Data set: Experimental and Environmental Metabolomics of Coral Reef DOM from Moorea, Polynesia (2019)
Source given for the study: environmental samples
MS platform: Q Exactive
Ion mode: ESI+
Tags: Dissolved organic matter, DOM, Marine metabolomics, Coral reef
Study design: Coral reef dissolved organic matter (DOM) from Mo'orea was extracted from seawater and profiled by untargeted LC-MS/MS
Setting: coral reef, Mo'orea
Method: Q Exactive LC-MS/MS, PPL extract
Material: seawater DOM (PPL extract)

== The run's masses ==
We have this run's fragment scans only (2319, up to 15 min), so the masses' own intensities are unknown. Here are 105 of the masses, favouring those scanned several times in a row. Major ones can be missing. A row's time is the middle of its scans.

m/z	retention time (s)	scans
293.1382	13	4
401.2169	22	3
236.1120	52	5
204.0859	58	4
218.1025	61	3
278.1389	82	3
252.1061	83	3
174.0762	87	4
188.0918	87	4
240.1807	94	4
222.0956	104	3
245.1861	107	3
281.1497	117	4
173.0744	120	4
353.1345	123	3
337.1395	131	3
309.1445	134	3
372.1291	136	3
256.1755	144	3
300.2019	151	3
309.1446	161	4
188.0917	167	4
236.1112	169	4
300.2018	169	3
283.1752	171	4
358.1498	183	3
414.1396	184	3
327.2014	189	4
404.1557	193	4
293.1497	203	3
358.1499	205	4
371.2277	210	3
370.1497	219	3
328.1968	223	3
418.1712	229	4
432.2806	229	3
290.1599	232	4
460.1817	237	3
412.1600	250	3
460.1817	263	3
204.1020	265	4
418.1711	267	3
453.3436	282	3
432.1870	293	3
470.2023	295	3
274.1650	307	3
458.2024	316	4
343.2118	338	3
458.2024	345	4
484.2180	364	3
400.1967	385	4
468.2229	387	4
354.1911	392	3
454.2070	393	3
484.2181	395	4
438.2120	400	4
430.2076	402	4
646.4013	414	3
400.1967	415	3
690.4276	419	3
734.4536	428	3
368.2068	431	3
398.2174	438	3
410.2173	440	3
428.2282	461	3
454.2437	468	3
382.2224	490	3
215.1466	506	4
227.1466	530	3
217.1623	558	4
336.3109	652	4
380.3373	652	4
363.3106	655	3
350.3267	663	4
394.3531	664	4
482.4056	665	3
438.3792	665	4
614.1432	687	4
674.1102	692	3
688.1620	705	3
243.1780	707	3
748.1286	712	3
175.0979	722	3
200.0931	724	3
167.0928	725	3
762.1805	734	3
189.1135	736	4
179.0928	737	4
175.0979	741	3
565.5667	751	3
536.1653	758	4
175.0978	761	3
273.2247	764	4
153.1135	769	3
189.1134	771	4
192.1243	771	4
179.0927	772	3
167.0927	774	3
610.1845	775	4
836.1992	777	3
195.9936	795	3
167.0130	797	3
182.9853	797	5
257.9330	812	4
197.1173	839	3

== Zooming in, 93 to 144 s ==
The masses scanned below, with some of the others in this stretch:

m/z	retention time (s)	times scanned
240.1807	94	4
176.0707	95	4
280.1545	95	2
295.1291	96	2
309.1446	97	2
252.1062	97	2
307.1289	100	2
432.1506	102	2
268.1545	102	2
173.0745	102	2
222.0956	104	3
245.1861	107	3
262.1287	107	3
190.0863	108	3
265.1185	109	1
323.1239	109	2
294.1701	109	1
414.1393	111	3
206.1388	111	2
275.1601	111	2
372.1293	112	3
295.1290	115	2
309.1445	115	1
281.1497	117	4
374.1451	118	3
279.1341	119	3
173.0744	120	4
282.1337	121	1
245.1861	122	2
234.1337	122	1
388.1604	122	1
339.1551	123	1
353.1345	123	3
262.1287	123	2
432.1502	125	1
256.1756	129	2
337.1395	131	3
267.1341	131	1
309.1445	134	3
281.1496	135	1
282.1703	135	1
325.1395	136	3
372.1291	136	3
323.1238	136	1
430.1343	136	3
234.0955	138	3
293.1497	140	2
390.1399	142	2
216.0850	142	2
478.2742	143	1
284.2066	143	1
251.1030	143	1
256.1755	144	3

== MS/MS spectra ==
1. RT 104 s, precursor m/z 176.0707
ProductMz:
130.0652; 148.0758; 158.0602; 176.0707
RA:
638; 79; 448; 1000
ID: C10H10NO2+; most likely C10H9NO2 as [M+H]+. No structure assigned. (p = 0.95)

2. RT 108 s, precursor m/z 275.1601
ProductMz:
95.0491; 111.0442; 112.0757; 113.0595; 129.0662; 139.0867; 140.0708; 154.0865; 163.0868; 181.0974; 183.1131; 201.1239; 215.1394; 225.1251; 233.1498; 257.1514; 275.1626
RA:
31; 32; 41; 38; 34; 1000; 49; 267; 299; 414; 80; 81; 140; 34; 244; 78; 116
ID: Composition C12H23N2O5+; not identified further. (p = 0.95)

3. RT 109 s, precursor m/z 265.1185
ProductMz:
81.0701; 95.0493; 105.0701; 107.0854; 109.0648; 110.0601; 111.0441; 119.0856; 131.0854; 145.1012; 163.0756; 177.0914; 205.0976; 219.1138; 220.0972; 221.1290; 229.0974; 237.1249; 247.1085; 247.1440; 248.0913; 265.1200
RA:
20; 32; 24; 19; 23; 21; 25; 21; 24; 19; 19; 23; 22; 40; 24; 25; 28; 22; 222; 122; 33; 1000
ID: Composition C13H17N2O4+; not identified further. (p = 0.99)

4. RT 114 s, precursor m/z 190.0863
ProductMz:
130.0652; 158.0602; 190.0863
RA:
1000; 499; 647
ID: C11H12NO2+; most likely C11H11NO2 as [M+H]+. No structure assigned. (p = 0.93)

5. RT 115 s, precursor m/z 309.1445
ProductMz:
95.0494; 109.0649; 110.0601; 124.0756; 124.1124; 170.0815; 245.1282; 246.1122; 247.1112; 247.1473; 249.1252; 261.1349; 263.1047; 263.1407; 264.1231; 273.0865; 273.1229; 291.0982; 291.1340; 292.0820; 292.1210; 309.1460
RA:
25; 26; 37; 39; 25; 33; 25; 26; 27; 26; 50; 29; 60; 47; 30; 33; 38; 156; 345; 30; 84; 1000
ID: Composition C15H21N2O5+; not identified further. (p = 0.99)

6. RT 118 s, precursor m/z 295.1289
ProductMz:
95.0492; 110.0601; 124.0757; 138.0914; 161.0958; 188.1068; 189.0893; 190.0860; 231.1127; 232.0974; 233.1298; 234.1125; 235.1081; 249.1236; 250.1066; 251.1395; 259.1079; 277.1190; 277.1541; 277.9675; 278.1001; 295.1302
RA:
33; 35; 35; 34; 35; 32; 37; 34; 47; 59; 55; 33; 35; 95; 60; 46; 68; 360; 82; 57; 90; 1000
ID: Composition C14H19N2O5+; not identified further. (p = 1.00)

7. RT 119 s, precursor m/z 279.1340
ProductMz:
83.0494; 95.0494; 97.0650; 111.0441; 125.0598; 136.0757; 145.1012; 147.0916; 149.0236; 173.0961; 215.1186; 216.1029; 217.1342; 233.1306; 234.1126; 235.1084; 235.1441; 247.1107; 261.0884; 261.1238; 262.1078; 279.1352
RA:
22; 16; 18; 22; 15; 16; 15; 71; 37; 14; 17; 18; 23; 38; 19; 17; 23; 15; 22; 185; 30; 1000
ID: Composition C14H19N2O4+; not identified further. (p = 0.94)

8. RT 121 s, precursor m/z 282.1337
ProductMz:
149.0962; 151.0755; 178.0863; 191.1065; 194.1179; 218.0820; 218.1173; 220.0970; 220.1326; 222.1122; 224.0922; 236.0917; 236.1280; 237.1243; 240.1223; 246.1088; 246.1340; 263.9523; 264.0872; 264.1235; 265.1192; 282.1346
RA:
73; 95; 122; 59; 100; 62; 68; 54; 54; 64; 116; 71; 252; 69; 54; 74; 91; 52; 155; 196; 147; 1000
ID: C14H20NO5+; most likely C14H19NO5 as [M+H]+. No structure assigned. (p = 0.95)

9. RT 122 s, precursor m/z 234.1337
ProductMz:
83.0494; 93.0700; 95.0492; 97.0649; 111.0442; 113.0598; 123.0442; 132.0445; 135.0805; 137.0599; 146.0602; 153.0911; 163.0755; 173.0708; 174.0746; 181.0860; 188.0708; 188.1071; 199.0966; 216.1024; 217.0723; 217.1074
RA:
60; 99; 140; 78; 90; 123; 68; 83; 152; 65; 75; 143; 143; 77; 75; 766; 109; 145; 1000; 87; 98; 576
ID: Composition C10H20NO5+; not identified further. (p = 1.00)

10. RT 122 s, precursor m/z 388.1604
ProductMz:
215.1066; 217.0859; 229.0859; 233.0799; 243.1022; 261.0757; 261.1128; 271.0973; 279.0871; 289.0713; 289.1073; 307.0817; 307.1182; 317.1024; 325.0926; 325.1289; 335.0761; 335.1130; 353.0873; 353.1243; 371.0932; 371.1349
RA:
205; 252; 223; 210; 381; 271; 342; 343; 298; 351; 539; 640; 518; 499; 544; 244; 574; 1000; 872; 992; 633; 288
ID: C17H26NO9+; most likely C17H22O9 as [M+NH4]+. No structure assigned. (p = 0.99)

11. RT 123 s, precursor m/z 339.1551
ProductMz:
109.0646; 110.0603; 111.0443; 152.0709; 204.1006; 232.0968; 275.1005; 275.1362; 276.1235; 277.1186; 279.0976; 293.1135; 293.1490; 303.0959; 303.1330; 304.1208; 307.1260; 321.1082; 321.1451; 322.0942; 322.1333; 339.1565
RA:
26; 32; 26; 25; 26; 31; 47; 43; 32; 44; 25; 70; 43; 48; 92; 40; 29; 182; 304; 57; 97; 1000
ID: Composition C16H23N2O6+; not identified further. (p = 0.94).
Possible structures for C16H22N2O6 [M+H]+ (probability): Pyriferine b, C=C1CCC(OC)C(=O)C1=C(O)C1(C)NC(=O)CCC(N)C(=O)O1: 0.13 | not listed: 0.87

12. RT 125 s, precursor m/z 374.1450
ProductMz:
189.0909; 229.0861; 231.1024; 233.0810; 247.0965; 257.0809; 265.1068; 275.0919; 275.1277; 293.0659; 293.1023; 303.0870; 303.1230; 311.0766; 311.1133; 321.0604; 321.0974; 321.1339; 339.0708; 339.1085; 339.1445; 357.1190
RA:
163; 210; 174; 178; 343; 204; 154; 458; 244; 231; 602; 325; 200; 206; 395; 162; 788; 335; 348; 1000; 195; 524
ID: C16H24NO9+; most likely C16H20O9 as [M+NH4]+. No structure assigned. (p = 0.99)

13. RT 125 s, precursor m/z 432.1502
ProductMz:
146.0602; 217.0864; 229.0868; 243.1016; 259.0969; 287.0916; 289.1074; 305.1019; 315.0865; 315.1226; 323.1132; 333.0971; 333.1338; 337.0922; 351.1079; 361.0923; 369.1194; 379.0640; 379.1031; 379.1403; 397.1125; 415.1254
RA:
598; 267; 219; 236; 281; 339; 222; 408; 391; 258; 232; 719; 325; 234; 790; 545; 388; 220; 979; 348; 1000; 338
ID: Composition C18H26NO11+; not identified further. (p = 0.95)

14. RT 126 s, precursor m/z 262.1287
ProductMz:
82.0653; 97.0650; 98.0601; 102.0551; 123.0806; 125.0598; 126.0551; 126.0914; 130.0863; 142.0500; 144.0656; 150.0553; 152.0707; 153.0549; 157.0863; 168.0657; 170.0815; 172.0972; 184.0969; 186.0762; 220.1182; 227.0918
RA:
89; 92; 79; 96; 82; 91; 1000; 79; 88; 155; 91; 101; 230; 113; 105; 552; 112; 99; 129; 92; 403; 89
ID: Composition C11H20NO6+; not identified further. (p = 1.00)

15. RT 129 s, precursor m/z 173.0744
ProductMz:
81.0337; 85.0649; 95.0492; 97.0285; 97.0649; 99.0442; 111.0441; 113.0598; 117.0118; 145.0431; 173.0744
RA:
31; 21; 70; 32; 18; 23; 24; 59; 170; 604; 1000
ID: C7H13N2OS+; most likely C7H12N2OS as [M+H]+. No structure assigned. (p = 0.94)

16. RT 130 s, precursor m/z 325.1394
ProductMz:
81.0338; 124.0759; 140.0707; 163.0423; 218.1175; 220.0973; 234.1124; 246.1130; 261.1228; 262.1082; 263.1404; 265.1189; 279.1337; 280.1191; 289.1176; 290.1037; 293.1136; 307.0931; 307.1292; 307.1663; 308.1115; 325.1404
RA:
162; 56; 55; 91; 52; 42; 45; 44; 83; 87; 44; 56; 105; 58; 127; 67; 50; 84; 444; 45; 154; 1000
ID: Composition C15H21N2O6+; not identified further. (p = 0.99)

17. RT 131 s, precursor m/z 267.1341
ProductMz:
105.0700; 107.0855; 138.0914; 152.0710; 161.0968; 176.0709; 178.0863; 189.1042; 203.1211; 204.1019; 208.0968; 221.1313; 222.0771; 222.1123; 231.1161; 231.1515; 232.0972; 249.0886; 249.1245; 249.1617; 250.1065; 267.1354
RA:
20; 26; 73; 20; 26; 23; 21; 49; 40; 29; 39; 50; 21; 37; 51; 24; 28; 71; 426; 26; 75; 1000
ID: Composition C13H19N2O4+; not identified further. (p = 0.95)

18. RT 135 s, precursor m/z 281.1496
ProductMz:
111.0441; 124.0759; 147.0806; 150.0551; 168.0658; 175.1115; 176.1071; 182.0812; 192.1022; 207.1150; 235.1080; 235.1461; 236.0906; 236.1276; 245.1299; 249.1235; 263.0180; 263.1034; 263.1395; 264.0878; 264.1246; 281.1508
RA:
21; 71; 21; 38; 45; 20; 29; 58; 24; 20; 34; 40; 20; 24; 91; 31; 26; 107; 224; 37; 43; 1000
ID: Composition C14H21N2O4+; not identified further. (p = 0.95)

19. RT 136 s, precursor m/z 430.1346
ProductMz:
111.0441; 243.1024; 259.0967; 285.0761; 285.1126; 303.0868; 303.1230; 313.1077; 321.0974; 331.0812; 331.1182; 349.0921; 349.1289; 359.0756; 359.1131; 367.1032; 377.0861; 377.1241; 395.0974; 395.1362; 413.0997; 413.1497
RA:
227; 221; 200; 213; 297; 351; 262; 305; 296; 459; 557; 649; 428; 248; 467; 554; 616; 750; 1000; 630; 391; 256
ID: C18H24NO11+; most likely C18H20O11 as [M+NH4]+. No structure assigned. (p = 0.95)

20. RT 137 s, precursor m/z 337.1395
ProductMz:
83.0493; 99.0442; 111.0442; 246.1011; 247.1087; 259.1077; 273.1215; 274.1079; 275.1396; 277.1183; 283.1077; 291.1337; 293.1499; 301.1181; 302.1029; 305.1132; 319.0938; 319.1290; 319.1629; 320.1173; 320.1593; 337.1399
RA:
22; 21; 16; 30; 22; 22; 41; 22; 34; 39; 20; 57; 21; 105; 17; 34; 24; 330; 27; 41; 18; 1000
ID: C16H21N2O6+; most likely C16H20N2O6 as [M+H]+. No structure assigned. (p = 0.78)

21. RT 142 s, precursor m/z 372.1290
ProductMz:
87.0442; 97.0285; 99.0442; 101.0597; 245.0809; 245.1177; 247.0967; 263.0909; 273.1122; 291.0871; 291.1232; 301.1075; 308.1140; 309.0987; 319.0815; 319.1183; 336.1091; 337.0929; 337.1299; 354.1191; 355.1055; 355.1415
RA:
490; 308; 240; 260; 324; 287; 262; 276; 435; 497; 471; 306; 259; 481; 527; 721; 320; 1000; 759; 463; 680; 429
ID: Composition C16H22NO9+; not identified further. (p = 1.00)

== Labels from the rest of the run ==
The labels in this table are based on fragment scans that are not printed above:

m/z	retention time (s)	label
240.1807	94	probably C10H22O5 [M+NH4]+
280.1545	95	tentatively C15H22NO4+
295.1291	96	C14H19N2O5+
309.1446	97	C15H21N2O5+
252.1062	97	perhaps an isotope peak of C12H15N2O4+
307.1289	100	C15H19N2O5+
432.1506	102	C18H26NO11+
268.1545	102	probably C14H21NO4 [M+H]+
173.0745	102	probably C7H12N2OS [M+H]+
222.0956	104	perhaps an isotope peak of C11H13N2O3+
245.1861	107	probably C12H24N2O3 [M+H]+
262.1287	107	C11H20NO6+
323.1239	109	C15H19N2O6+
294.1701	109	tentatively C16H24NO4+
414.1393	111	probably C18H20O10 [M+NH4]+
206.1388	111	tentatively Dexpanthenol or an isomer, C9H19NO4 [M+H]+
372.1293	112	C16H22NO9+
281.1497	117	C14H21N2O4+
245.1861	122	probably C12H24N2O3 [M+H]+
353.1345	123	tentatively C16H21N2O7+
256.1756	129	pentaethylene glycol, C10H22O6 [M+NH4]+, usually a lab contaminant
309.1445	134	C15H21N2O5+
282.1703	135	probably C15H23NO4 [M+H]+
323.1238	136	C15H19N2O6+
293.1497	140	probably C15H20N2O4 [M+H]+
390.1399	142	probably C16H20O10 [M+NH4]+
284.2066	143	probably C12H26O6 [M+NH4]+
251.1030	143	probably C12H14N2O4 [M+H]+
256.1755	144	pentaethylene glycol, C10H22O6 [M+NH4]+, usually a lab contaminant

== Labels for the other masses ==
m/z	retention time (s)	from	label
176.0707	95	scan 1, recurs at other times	probably C10H9NO2 [M+H]+ (perhaps background, or a peak's tail)
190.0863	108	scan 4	probably C11H11NO2 [M+H]+
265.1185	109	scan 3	C13H17N2O4+
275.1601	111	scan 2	C12H23N2O5+
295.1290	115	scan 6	C14H19N2O5+
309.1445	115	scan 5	C15H21N2O5+
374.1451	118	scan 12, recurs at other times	probably C16H20O9 [M+NH4]+ (perhaps background, or a peak's tail)
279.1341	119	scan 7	C14H19N2O4+
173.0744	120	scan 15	probably C7H12N2OS [M+H]+
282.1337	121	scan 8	probably C14H19NO5 [M+H]+
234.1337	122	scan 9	C10H20NO5+
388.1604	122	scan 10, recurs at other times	probably C17H22O9 [M+NH4]+ (perhaps background, or a peak's tail)
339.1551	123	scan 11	C16H23N2O6+
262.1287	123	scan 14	C11H20NO6+
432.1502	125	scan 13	C18H26NO11+
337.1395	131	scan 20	probably C16H20N2O6 [M+H]+
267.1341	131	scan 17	C13H19N2O4+
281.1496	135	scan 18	C14H21N2O4+
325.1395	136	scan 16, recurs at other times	C15H21N2O6+ (perhaps background, or a peak's tail)
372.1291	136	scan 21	C16H22NO9+
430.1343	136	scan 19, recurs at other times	probably C18H20O11 [M+NH4]+ (perhaps background, or a peak's tail)
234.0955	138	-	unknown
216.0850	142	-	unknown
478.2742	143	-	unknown